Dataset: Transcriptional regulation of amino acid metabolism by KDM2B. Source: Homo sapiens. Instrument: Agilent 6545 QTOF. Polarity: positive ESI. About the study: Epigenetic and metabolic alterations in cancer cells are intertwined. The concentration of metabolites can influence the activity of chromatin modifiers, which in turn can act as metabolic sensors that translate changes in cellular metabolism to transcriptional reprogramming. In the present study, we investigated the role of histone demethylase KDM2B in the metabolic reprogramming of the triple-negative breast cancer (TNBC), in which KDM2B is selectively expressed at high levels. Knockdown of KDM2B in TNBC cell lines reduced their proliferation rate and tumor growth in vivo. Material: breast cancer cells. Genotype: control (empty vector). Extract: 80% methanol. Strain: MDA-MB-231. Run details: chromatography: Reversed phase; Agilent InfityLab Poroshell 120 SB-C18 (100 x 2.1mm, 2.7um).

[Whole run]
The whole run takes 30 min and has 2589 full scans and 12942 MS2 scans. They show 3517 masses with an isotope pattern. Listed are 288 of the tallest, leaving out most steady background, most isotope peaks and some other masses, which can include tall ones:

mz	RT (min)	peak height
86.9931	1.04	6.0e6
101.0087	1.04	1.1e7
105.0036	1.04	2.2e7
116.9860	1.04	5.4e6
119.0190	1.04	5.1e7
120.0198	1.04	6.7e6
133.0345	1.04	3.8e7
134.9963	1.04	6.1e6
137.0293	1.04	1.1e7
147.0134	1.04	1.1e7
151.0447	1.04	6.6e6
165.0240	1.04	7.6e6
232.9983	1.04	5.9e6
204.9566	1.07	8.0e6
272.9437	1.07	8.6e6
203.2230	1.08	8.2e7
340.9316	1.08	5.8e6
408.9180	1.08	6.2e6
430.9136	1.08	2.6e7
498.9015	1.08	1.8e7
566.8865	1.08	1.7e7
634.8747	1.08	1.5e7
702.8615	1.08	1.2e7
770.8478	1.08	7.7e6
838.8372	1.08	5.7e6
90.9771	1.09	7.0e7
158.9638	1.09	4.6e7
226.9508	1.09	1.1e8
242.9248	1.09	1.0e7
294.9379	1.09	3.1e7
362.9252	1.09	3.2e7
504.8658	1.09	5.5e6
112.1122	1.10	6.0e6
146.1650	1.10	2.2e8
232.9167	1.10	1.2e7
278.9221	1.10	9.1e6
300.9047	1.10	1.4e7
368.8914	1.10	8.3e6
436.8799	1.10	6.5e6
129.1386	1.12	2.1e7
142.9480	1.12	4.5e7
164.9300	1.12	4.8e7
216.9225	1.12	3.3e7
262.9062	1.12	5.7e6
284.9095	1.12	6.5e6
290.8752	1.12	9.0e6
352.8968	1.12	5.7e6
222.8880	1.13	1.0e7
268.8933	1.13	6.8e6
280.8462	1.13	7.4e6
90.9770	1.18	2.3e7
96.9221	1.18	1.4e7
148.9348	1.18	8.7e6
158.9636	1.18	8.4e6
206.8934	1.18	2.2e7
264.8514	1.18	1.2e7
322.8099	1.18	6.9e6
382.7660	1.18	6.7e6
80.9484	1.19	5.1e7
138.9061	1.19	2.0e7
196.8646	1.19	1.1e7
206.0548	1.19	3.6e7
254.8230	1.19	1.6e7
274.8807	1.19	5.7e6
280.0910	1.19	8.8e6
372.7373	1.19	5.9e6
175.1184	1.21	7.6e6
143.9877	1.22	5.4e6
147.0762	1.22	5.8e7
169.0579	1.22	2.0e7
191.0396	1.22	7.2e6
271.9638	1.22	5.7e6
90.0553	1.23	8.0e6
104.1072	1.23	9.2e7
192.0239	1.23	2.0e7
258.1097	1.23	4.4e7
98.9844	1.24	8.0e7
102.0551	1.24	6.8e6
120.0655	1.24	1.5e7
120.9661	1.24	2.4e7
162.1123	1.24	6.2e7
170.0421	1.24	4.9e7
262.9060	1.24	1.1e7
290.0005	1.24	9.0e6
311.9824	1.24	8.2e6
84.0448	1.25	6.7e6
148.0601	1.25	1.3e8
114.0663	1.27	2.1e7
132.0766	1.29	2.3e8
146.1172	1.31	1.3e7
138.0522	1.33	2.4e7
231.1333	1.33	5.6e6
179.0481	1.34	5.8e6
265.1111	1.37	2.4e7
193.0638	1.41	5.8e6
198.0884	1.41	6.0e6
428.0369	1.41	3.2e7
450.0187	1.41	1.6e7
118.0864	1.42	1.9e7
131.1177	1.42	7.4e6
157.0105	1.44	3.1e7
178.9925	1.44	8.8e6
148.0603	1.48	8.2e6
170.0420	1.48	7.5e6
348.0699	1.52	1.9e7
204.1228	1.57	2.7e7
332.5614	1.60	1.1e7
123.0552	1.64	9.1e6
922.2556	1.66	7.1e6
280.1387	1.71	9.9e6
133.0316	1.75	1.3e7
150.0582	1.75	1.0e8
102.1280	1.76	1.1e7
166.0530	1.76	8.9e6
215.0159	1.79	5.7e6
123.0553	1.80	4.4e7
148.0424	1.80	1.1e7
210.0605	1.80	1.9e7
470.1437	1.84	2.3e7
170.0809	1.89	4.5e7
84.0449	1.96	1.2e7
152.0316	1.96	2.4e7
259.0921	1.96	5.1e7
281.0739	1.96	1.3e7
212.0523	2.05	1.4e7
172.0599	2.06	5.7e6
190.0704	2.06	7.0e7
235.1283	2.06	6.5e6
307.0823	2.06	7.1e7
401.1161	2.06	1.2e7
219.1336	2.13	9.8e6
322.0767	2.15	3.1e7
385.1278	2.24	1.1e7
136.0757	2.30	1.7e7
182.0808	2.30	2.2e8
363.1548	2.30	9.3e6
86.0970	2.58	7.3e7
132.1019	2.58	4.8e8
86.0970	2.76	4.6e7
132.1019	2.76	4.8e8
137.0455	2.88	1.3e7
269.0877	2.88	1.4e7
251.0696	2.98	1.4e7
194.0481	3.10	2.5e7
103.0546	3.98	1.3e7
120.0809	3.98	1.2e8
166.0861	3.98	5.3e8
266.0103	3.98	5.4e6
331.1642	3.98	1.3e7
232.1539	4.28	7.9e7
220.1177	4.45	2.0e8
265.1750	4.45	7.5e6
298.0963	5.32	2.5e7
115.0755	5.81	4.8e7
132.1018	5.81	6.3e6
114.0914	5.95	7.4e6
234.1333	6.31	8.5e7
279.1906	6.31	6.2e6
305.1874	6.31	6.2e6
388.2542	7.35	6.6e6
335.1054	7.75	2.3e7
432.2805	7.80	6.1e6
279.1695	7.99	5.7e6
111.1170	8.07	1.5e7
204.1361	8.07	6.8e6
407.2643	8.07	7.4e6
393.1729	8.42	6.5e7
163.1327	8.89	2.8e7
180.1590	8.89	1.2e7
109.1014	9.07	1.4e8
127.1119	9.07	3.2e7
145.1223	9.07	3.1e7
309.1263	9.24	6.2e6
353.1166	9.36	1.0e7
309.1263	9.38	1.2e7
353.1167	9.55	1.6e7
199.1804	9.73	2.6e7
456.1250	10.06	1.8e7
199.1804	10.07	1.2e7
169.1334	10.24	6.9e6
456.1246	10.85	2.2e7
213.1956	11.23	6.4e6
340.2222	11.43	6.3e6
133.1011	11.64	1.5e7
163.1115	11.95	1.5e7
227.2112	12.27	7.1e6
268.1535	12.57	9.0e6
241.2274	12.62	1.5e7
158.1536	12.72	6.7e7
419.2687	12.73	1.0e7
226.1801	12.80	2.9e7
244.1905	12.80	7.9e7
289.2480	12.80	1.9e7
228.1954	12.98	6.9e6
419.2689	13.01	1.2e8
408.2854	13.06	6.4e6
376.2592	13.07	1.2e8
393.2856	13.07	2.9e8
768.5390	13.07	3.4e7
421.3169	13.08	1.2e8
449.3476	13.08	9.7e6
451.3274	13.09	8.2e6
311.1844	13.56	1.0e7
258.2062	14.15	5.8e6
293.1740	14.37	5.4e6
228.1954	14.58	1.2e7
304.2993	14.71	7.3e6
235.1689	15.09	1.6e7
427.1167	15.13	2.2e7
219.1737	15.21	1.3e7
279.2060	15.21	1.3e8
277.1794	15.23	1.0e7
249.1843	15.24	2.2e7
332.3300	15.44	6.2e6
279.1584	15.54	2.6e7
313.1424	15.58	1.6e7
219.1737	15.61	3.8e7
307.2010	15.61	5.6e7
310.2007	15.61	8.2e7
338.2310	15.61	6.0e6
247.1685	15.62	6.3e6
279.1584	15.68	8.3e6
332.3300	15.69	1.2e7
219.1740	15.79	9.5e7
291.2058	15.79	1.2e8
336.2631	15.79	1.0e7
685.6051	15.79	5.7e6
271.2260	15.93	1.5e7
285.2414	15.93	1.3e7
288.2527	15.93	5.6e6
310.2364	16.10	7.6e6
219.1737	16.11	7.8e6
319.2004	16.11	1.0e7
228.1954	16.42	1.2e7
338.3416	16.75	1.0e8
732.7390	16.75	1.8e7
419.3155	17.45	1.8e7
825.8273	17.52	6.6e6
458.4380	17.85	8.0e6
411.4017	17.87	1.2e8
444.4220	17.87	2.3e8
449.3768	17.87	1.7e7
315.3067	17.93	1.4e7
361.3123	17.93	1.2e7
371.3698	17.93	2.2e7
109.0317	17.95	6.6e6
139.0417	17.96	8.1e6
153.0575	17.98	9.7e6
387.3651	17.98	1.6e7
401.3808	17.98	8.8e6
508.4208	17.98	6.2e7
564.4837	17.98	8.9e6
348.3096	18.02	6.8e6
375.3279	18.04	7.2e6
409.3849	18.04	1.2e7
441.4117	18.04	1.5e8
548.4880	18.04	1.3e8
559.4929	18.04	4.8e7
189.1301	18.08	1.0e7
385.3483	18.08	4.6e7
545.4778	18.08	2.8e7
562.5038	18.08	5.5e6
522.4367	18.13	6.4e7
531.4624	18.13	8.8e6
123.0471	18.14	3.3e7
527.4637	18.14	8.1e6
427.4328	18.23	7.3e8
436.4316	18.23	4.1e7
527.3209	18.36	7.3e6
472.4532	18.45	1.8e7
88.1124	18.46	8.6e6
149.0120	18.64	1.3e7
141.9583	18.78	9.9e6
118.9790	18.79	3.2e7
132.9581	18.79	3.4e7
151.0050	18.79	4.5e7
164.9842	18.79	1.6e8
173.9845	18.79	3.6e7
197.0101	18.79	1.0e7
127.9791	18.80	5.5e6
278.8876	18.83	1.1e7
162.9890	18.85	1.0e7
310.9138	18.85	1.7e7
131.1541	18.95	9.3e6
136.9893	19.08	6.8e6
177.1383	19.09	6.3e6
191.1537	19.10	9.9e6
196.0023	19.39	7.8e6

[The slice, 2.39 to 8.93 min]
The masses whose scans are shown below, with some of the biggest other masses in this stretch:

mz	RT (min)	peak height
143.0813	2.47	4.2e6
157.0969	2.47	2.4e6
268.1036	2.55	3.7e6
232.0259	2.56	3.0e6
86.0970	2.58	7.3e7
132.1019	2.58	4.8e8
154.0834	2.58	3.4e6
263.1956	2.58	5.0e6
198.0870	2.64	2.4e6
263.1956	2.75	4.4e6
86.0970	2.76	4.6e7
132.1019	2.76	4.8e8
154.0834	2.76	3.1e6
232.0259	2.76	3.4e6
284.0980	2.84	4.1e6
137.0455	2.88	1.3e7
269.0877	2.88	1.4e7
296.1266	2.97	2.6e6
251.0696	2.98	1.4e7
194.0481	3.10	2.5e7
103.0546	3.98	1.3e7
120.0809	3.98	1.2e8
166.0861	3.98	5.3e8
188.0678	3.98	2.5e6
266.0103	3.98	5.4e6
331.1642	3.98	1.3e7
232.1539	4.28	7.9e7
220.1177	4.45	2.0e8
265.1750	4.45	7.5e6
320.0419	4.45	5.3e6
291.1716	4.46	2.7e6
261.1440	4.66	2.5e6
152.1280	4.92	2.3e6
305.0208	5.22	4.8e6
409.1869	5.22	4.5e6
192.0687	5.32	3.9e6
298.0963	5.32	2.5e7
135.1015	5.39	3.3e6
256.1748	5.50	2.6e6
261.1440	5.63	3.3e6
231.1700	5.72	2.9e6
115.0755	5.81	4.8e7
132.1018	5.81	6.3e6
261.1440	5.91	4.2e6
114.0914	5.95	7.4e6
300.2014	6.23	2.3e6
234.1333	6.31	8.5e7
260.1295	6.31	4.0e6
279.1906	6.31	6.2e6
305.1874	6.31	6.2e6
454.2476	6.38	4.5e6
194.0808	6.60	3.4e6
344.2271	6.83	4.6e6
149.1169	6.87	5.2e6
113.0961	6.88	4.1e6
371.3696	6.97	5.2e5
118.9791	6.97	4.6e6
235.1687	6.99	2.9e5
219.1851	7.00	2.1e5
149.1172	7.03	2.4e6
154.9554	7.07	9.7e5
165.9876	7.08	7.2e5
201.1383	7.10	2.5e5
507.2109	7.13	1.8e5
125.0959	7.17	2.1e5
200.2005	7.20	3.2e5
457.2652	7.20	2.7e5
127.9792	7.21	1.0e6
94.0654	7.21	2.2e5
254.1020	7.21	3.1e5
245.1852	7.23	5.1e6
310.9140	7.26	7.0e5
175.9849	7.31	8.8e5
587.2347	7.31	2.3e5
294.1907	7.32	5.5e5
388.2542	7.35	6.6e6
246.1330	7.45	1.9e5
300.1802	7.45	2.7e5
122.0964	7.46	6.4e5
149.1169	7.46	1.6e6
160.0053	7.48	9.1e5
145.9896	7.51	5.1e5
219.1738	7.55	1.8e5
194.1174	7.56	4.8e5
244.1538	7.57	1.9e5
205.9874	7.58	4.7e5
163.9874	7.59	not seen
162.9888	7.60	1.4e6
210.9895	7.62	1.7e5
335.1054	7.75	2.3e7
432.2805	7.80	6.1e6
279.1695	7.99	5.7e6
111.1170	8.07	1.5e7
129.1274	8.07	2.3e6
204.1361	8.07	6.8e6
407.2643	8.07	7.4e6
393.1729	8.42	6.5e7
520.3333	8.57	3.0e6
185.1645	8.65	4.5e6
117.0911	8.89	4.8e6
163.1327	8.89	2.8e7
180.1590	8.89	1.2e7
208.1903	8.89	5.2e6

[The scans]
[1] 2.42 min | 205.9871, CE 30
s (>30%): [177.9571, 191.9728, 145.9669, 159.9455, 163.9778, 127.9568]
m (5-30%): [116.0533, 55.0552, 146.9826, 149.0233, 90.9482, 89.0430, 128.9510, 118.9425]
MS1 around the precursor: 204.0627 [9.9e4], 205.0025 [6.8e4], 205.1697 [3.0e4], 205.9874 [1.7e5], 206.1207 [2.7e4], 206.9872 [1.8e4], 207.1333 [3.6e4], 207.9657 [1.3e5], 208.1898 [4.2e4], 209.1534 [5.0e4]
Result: Reads as inorganic or metal-containing ion.

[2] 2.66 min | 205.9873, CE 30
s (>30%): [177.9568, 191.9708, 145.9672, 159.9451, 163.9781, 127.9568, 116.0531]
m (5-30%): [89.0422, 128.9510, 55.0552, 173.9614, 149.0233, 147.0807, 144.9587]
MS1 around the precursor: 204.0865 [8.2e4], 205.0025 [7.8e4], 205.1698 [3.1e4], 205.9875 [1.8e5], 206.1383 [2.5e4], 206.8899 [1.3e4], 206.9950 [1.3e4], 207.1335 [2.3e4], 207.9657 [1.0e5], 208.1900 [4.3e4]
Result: Reads as inorganic or metal-containing ion.

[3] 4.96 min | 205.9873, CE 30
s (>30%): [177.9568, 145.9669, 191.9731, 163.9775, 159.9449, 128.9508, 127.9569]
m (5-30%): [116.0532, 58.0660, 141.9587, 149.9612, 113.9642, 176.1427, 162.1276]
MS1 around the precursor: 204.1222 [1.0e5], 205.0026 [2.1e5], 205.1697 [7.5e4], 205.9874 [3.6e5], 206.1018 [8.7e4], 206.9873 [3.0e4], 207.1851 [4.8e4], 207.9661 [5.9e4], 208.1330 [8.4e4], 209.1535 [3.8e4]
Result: Reads as inorganic or metal-containing ion.

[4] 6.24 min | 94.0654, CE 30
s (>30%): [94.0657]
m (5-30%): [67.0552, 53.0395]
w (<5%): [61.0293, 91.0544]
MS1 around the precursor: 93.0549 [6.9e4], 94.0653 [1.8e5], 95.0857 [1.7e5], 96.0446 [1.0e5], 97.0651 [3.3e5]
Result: Tentative composition C6H8N+.
Peaks:
  53.0395 C4H5+ (C2H3N lost)
  67.0552 C5H7+ (HCN lost)
  94.0657 C6H8N+ precursor

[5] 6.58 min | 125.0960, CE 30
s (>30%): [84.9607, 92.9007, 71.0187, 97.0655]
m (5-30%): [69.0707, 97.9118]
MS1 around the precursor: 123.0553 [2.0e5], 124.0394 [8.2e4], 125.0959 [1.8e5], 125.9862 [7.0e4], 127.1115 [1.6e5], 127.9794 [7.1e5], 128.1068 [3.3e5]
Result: Tentative composition C8H13O+. May be an in-source fragment.

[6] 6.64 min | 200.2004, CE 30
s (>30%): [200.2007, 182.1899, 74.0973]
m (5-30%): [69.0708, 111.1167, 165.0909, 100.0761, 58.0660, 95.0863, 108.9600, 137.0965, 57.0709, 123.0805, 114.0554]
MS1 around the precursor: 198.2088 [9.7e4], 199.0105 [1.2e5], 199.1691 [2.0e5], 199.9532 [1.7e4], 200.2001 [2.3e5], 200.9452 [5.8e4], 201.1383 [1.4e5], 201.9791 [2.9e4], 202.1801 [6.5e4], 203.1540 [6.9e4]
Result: Composition C12H26NO+; not identified further.
Peaks:
  57.0709 C4H9+ (C8H17NO lost)
  58.0660 C3H8N+ (C9H18O lost)
  69.0708 C5H9+ (C7H17NO lost)
  74.0973 C4H12N+ (C8H14O lost)
  95.0863 C7H11+
  100.0761 C5H10NO+ (C7H16 lost)
  111.1167 C8H15+ (C4H11NO lost)
  200.2007 C12H26NO+ precursor

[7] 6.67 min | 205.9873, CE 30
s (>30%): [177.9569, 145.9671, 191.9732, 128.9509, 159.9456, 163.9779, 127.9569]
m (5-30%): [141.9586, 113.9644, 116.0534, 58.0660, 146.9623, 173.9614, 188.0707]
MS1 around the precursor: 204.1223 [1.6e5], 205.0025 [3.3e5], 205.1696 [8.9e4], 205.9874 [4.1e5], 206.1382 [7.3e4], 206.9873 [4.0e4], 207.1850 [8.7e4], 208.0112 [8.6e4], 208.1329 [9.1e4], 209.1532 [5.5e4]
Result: Reads as inorganic or metal-containing ion.

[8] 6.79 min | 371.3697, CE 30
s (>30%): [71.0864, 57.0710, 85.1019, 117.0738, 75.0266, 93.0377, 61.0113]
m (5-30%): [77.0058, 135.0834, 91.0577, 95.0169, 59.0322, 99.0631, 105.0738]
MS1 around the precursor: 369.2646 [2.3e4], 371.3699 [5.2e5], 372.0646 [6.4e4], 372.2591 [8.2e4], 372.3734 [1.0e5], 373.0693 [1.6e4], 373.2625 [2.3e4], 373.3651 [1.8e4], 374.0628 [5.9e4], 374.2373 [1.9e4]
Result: Low-mass fragments fit 85.1019 C6H13+. No confident formula. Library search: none.

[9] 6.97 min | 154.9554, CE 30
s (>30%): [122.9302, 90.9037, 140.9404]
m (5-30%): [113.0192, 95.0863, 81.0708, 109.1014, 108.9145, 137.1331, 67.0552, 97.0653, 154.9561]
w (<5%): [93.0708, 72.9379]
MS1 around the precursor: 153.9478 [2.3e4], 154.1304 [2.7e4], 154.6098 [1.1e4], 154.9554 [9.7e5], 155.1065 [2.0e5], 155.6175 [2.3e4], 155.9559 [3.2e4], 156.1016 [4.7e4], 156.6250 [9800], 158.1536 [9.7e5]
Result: Mass differences fit CH4O to 122.9302, C2H6O to 108.9145. No confident formula. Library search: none.

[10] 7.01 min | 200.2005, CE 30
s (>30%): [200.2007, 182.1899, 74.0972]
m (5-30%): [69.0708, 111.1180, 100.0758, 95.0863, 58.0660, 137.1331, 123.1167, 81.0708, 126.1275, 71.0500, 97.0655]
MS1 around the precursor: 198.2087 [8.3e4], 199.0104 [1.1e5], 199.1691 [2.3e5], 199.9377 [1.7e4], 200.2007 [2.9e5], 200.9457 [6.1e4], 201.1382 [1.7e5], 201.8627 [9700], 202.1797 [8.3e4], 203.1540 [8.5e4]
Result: Composition C12H26NO+; not identified further.
Peaks:
  58.0660 C3H8N+ (C9H18O lost)
  69.0708 C5H9+ (C7H17NO lost)
  71.0500 C4H7O+ (C8H19N lost)
  74.0972 C4H12N+ (C8H14O lost)
  81.0708 C6H9+
  95.0863 C7H11+
  97.0655 C6H9O+
  100.0758 C5H10NO+ (C7H16 lost)
  111.1180 C8H15+ (C4H11NO lost)
  123.1167 C9H15+
  126.1275 C8H16N+ (C4H10O lost)
  137.1331 C10H17+
  200.2007 C12H26NO+ precursor

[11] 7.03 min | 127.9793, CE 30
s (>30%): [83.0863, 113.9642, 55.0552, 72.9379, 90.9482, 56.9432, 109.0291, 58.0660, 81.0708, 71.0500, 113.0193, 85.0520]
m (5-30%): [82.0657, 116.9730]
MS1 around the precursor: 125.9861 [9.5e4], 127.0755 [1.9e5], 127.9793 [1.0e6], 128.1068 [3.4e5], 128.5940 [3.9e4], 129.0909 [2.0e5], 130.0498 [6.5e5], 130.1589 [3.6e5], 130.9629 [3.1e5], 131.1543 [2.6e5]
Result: Probably not a sample metabolite as such: iron adduct ion, FeC3H6NO+. A better scan would help confirm this.

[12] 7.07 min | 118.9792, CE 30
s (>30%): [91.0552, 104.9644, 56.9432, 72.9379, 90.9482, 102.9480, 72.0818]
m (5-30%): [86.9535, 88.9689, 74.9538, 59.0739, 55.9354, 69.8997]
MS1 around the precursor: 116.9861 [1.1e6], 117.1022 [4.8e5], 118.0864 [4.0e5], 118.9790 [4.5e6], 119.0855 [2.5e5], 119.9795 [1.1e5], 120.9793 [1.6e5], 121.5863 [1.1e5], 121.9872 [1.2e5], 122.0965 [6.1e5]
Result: Reads as inorganic or metal-containing ion.

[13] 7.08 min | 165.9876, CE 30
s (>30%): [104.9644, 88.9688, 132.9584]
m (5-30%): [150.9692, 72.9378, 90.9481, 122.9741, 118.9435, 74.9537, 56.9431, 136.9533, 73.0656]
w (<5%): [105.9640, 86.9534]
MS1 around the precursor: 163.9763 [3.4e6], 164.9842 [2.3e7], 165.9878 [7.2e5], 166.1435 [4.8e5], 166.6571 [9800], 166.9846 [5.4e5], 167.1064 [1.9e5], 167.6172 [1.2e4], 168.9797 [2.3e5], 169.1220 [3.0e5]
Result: Reads as inorganic or metal-containing ion.

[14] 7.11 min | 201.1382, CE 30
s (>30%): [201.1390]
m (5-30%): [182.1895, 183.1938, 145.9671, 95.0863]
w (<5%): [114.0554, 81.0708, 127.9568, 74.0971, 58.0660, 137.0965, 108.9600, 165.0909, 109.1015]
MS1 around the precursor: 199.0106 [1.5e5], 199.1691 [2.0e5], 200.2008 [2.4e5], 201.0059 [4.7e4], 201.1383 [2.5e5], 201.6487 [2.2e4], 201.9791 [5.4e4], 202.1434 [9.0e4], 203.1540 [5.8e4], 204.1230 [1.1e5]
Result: Low-mass fragments fit 109.1015 C8H13+, 95.0863 C7H11+, 74.0971 C4H12N+. No confident formula. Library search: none.

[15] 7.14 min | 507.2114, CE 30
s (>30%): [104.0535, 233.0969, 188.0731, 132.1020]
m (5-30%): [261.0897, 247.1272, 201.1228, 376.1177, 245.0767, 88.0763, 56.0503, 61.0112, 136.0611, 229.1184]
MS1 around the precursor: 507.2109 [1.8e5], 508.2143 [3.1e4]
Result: Likely formula C20H34N4O9S ([M+H]+, ion C20H35N4O9S+). Class: Polypeptides.
Possible structures for C20H34N4O9S [M+H]+ (probability):
  CSCCC(N)C(=O)NC(CCC(=O)O)C(=O)NC(CC(=O)O)C(=O)NC(CC(C)C)C(=O)O (in silico): 7%
  CCC(C)C(NC(=O)C(CC(=O)O)NC(=O)C(CCC(=O)O)NC(=O)C(N)CCSC)C(=O)O (in silico): 5%
  not listed: 88%
Peaks:
  56.0503 C3H6N+
  61.0112 C2H5S+
  88.0763 C4H10NO+
  104.0535 C4H10NS+
  132.1020 C6H14NO2+
  136.0611 C4H10NO4+
  229.1184 C10H17N2O4+
  247.1272 C14H19N2S+
  376.1177 C14H22N3O7S+ (C6H13NO2 lost)

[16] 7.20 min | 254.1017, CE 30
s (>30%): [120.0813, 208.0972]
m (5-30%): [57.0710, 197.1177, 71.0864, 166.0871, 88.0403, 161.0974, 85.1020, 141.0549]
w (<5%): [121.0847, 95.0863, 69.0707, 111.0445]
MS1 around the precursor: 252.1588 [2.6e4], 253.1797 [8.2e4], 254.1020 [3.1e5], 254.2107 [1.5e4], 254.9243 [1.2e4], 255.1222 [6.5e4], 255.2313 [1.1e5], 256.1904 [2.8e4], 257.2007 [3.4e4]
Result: Likely formula C12H15NO5 ([M+H]+, ion C12H16NO5+). Class: Carboxylic acids and derivatives.
Possible structures for C12H15NO5 [M+H]+ (probability):
  O=C(NC(Cc1ccccc1)C(=O)O)C(O)CO (in silico): 14%
  not listed: 86%
Peaks:
  57.0710 C4H9+ (C8H7NO5 lost)
  71.0864 C5H11+ (C7H5NO5 lost)
  85.1020 C6H13+ (C6H3NO5 lost)
  88.0403 C3H6NO2+ (C9H10O3 lost)
  120.0813 C8H10N+ (C4H6O5 lost)
  141.0549 C7H9O3+ (C5H7NO2 lost)
  161.0974 C11H13O+ (CH3NO4 lost)
  166.0871 C9H12NO2+ (C3H4O3 lost)
  208.0972 C11H14NO3+ (CH2O2 lost)

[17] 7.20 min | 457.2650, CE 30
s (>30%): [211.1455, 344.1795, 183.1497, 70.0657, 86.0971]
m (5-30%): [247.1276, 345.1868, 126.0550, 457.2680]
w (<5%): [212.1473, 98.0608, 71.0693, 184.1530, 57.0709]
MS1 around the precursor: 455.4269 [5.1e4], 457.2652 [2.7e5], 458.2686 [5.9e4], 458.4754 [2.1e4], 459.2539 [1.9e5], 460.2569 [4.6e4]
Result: Likely formula C21H36N4O7 ([M+H]+, ion C21H37N4O7+).
Peaks:
  70.0657 C4H8N+
  86.0971 C5H12N+
  98.0608 C5H8NO+
  126.0550 C6H8NO2+
  183.1497 C10H19N2O+
  211.1455 C11H19N2O2+
  457.2680 C21H37N4O7+ precursor

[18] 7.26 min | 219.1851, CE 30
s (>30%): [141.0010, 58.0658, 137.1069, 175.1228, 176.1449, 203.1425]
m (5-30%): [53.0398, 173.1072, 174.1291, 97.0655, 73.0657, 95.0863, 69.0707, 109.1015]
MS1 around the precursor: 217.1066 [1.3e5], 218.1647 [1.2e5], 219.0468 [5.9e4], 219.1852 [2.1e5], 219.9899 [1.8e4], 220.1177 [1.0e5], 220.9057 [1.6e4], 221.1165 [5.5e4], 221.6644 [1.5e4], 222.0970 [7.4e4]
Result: Mass differences fit C2H7N to 174.1291. Low-mass fragments fit 109.1015 C8H13+, 95.0863 C7H11+, 58.0658 C3H8N+. No confident formula. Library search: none.

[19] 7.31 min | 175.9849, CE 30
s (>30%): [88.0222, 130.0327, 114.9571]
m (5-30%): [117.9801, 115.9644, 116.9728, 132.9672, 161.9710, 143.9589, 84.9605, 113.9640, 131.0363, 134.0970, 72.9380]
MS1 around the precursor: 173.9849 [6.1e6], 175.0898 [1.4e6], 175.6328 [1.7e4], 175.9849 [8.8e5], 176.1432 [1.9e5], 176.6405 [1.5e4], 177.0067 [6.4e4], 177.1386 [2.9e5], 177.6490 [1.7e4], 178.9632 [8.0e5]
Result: Mass differences fit C2H4O2 to 115.9644. No confident formula. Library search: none.

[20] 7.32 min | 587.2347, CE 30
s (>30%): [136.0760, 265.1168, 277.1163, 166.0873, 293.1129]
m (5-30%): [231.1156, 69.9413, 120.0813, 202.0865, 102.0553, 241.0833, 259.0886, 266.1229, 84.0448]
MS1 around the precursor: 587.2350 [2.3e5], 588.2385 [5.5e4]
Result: Likely formula C28H34N4O10 ([M+H]+, ion C28H35N4O10+).
Possible structures for C28H34N4O10 [M+H]+ (probability):
  NC(Cc1ccc(O)cc1)C(=O)NC(CCC(=O)O)C(=O)NC(CCC(=O)O)C(=O)NC(Cc1ccccc1)C(=O)O (in silico): 16%
  not listed: 84%
Peaks:
  84.0448 C4H6NO+
  102.0553 C4H8NO2+
  120.0813 C8H10N+
  136.0760 C8H10NO+
  166.0873 C9H12NO2+
  202.0865 C12H12NO2+
  241.0833 C10H13N2O5+
  259.0886 C5H15N4O8+
  277.1163 C9H17N4O6+

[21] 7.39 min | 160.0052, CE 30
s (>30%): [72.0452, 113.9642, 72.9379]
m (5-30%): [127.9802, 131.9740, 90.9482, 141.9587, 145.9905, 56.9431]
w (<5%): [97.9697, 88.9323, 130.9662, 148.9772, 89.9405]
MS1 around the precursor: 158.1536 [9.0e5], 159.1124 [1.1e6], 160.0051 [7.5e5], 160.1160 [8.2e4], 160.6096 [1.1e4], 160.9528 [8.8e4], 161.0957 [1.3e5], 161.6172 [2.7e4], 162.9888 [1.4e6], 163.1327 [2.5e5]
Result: Reads as inorganic or metal-containing ion.

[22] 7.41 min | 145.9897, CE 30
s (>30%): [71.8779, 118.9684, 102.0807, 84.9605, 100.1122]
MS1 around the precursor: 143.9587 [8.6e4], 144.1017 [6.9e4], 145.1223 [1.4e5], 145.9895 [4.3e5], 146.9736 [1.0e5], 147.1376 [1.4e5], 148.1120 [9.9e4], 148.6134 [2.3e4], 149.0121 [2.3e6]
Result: Reads as inorganic or metal-containing ion.

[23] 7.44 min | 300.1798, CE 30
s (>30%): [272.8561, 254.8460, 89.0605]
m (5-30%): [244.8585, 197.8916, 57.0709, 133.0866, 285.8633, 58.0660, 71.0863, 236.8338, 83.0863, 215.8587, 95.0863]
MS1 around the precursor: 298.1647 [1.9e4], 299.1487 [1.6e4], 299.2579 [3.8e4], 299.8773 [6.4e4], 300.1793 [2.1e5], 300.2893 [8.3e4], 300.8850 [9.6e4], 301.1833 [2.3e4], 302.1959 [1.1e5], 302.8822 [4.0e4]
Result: Composition C15H26NO5+; not identified further. A better scan would help confirm this. Much of the strong signal is not assigned to this ion. The spectrum may be mixed.

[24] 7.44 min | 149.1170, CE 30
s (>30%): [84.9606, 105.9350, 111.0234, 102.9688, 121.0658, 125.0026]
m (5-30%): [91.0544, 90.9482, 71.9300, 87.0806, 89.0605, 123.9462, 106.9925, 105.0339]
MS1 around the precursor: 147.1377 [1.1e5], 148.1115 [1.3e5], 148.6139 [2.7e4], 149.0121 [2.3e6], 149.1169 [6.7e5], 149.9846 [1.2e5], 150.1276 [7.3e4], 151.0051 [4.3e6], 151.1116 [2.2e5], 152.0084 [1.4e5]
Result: Low-mass fragments fit 89.0605 C4H9O2+, 87.0806 C5H11O+. No confident formula. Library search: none. The spectrum may be mixed.

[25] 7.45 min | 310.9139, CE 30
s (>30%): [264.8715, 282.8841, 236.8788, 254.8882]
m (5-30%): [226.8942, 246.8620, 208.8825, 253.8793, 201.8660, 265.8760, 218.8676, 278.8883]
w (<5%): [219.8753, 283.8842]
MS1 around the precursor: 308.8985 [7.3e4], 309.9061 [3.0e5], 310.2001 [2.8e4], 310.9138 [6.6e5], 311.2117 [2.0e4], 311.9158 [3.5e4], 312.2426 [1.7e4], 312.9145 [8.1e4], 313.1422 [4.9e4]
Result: Reads as inorganic or metal-containing ion.

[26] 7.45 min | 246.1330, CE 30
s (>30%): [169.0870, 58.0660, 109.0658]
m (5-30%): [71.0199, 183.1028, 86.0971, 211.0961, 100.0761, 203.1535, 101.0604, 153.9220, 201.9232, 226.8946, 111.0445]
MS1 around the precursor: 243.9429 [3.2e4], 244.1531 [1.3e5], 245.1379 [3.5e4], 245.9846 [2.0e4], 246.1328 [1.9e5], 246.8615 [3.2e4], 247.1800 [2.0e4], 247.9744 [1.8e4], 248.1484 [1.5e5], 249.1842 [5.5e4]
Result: Tentative composition C11H20NO5+.
Peaks:
  58.0660 C3H8N+ (C8H12O5 lost)
  86.0971 C5H12N+ (C6H8O5 lost)
  100.0761 C5H10NO+ (C6H10O4 lost)
  101.0604 C5H9O2+ (C6H11NO3 lost)
  109.0658 C7H9O+ (C4H11NO4 lost)
  111.0445 C6H7O2+ (C5H13NO3 lost)
  169.0870 C9H13O3+ (C2H7NO2 lost)
  183.1028 C10H15O3+ (CH5NO2 lost)

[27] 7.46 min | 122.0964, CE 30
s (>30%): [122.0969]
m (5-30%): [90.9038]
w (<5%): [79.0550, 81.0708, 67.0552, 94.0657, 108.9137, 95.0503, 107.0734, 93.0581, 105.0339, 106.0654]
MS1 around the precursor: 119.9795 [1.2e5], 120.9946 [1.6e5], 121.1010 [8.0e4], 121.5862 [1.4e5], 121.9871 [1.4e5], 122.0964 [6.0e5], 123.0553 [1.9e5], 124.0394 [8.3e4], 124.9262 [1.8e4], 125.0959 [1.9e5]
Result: Composition C8H12N+; not identified further.

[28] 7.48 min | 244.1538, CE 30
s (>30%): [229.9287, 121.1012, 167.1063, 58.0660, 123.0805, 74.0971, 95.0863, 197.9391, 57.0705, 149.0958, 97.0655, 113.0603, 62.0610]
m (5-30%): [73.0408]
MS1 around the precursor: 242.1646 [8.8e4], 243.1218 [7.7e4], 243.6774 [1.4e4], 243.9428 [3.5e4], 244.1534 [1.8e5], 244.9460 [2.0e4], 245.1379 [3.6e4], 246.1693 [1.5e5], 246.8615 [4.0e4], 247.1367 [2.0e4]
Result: Composition C12H22NO4+; not identified further.
Peaks:
  57.0705 C4H9+ (C8H13NO4 lost)
  95.0863 C7H11+ (C5H11NO4 lost)
  97.0655 C6H9O+ (C6H13NO3 lost)
  113.0603 C6H9O2+ (C6H13NO2 lost)
  121.1012 C9H13+ (C3H9NO4 lost)
  123.0805 C8H11O+ (C4H11NO3 lost)
  149.0958 C10H13O+

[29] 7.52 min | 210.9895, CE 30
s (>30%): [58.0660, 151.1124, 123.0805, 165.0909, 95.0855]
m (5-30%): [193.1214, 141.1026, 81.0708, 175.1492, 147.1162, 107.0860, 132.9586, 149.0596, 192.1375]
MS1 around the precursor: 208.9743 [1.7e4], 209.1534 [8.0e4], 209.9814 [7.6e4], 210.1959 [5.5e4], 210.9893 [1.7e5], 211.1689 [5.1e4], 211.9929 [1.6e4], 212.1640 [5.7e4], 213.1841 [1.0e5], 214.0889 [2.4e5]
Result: No confident formula. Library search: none.

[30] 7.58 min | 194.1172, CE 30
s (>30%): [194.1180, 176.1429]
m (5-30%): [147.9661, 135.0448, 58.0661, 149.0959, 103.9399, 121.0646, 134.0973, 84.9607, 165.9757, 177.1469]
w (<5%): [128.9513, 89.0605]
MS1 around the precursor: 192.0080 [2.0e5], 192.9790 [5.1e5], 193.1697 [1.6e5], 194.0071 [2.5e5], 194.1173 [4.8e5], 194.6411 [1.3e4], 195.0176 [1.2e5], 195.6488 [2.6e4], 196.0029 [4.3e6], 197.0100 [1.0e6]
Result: Tentative composition C11H16NO2+. Another ion of the same compound would help confirm this.

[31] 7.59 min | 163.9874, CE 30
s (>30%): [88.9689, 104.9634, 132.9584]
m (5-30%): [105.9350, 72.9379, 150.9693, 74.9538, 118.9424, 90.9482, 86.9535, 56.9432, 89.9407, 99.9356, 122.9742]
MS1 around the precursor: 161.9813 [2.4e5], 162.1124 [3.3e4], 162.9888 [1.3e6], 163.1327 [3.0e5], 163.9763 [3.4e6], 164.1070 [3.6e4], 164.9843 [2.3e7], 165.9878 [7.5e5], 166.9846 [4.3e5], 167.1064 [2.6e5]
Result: Reads as inorganic or metal-containing ion.

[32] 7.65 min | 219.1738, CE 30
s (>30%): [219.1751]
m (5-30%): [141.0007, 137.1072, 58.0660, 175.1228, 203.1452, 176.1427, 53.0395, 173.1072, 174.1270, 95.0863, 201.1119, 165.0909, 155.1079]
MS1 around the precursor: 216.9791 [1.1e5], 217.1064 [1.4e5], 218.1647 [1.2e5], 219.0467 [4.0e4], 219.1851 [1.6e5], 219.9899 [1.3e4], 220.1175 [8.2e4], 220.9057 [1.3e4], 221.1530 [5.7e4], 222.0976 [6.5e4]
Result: Tentative composition C15H23O+.

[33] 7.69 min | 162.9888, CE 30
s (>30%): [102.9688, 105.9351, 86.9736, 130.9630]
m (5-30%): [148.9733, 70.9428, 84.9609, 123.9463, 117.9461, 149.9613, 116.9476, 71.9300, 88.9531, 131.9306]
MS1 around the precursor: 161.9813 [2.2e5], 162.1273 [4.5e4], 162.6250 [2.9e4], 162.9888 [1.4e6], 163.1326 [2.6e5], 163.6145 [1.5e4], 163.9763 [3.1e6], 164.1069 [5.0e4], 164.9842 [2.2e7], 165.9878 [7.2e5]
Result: Reads as inorganic or metal-containing ion.

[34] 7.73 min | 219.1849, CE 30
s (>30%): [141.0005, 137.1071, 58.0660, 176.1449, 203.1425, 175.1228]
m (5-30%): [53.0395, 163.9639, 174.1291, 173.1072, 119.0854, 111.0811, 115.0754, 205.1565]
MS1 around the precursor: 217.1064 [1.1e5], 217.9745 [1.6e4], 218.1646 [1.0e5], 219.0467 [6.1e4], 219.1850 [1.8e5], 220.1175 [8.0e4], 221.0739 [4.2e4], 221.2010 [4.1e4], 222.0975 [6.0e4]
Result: Mass differences fit C2H7N to 174.1291. No confident formula. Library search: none.

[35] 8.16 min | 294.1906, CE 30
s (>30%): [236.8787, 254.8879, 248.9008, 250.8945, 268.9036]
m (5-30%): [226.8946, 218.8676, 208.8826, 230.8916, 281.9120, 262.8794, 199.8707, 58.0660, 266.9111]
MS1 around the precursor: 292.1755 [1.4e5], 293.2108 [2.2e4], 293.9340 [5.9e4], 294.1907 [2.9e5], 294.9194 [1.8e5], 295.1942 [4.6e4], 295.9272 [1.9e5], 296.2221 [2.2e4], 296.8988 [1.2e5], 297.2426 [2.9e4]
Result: Reads as inorganic or metal-containing ion.

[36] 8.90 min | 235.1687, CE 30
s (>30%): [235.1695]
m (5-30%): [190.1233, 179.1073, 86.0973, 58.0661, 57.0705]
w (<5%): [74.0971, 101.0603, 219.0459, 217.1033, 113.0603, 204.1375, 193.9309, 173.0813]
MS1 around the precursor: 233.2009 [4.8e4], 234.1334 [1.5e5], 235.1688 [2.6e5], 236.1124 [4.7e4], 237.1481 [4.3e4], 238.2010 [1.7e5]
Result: Mass differences fit C4H8 to 179.1073. Low-mass fragments fit 113.0603 C6H9O2+, 101.0603 C5H9O2+, 74.0971 C4H12N+, 57.0705 C4H9+. No confident formula. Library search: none.

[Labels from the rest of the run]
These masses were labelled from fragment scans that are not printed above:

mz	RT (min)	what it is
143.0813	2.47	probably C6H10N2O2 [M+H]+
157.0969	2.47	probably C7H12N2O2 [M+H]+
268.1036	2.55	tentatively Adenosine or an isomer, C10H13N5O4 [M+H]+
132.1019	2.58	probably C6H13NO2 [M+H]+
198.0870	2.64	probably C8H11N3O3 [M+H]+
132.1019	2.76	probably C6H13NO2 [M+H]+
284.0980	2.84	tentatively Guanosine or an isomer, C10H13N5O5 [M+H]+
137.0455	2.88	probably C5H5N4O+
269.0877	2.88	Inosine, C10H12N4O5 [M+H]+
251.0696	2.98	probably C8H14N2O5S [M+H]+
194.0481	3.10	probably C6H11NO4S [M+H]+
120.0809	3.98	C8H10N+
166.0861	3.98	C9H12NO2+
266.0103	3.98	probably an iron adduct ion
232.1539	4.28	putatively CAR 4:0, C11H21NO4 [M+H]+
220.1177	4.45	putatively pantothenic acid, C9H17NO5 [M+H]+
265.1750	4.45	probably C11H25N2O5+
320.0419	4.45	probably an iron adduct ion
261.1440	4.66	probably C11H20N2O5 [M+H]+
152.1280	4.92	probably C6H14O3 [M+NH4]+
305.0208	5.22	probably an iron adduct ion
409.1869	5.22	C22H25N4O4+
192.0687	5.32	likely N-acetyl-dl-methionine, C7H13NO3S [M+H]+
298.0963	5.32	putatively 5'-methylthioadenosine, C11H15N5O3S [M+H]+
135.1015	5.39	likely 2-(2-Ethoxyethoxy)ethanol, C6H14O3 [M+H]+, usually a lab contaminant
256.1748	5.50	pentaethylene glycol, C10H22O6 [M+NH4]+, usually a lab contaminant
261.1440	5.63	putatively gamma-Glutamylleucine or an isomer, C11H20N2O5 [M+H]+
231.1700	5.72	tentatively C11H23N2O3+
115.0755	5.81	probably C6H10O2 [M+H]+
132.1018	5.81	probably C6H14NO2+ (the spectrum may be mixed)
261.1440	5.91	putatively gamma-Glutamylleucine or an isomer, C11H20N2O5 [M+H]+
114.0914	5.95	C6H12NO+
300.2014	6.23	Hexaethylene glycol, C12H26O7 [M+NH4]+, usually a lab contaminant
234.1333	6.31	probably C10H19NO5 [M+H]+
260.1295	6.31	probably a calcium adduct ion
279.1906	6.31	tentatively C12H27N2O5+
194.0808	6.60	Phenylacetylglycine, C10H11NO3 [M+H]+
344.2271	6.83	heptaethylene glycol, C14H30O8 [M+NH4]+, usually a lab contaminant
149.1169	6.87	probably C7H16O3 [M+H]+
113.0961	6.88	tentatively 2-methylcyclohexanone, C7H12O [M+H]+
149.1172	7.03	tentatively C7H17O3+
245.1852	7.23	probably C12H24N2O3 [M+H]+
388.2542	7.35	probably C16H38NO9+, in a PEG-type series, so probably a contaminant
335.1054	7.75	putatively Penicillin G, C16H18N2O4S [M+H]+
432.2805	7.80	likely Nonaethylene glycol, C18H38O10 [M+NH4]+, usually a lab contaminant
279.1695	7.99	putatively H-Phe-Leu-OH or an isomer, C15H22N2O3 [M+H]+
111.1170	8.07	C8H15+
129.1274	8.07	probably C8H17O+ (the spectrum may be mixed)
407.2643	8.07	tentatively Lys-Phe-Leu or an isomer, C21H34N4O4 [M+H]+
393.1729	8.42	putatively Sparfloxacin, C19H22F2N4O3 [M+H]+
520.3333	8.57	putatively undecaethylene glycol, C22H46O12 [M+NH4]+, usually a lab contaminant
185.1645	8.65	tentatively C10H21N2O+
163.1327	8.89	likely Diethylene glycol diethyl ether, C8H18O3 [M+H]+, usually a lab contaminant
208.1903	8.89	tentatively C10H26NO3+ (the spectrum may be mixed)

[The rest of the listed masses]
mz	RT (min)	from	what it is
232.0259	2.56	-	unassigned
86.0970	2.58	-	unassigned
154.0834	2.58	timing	probably [M+Na]+ of the molecule that gives 132.1019 (C6H13NO2)
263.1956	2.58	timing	probably [2M+H]+ of the molecule that gives 132.1019 (C6H13NO2)
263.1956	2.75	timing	probably [2M+H]+ of the molecule that gives 132.1019 (C6H13NO2)
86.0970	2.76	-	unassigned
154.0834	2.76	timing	probably [M+Na]+ of the molecule that gives 132.1019 (C6H13NO2)
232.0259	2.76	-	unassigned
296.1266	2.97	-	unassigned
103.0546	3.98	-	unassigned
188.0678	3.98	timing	probably [M+Na]+ of the molecule that gives 166.0861 (C9H11NO2)
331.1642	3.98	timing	probably [2M+H]+ of the molecule that gives 166.0861 (C9H11NO2)
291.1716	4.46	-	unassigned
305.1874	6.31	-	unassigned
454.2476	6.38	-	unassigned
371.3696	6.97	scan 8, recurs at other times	unassigned (perhaps background, or a peak's tail)
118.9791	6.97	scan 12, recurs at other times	probably an inorganic or metal-containing ion (perhaps background, or a peak's tail)
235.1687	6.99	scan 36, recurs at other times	unassigned (perhaps background, or a peak's tail)
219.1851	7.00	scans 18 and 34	unassigned
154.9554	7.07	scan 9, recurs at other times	unassigned (perhaps background, or a peak's tail)
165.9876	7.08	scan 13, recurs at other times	probably an inorganic or metal-containing ion (perhaps background, or a peak's tail)
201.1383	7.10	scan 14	unassigned
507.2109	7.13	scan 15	probably C20H34N4O9S [M+H]+
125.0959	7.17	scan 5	tentatively C8H13O+
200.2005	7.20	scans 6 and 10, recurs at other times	C12H26NO+ (perhaps background, or a peak's tail)
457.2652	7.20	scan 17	probably C21H36N4O7 [M+H]+
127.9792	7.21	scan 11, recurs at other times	probably an iron adduct ion (perhaps background, or a peak's tail)
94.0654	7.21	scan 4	tentatively C6H8N+
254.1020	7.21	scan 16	probably C12H15NO5 [M+H]+
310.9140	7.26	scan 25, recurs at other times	probably an inorganic or metal-containing ion (perhaps background, or a peak's tail)
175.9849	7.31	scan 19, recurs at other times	unassigned (perhaps background, or a peak's tail)
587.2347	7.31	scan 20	probably C28H34N4O10 [M+H]+
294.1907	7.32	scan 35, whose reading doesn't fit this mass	unassigned
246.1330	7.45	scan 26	tentatively C11H20NO5+
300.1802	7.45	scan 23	probably C15H26NO5+ (the spectrum may be mixed)
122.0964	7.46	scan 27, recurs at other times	probably C8H12N+ (perhaps background, or a peak's tail)
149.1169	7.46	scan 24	unassigned
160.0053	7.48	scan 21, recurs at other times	probably an inorganic or metal-containing ion (perhaps background, or a peak's tail)
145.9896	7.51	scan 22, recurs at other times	probably an inorganic or metal-containing ion (perhaps background, or a peak's tail)
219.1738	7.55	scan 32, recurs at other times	tentatively C15H23O+ (perhaps background, or a peak's tail)
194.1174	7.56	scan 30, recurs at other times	tentatively C11H16NO2+ (perhaps background, or a peak's tail)
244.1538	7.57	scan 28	C12H22NO4+
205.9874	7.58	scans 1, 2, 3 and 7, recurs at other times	probably an inorganic or metal-containing ion (perhaps background, or a peak's tail)
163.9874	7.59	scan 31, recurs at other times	probably an inorganic or metal-containing ion (not in the survey scan, so doubtful) (perhaps background, or a peak's tail)
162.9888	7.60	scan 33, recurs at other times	probably an inorganic or metal-containing ion (perhaps background, or a peak's tail)
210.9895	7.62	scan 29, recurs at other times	unassigned (perhaps background, or a peak's tail)
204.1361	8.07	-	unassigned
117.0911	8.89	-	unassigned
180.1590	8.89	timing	probably [M+NH4]+ of the molecule that gives 163.1327 (likely Diethylene glycol diethyl ether), usually a lab contaminant

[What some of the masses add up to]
- At 2.58 min, 3 masses probably come from one molecule, C6H13NO2: 132.1019 [M+H]+, 154.0834 [M+Na]+ and 263.1956 [2M+H]+.
- At 2.76 min, 3 masses probably come from one molecule, C6H13NO2: 132.1019 [M+H]+, 154.0834 [M+Na]+ and 263.1956 [2M+H]+.
- At 3.98 min, 3 masses probably come from one molecule, C9H11NO2: 166.0861 [M+H]+, 188.0678 [M+Na]+ and 331.1642 [2M+H]+.
- At 8.89 min, 2 masses probably come from one molecule, likely Diethylene glycol diethyl ether (C8H18O3), usually a lab contaminant: 163.1327 [M+H]+ and 180.1590 [M+NH4]+.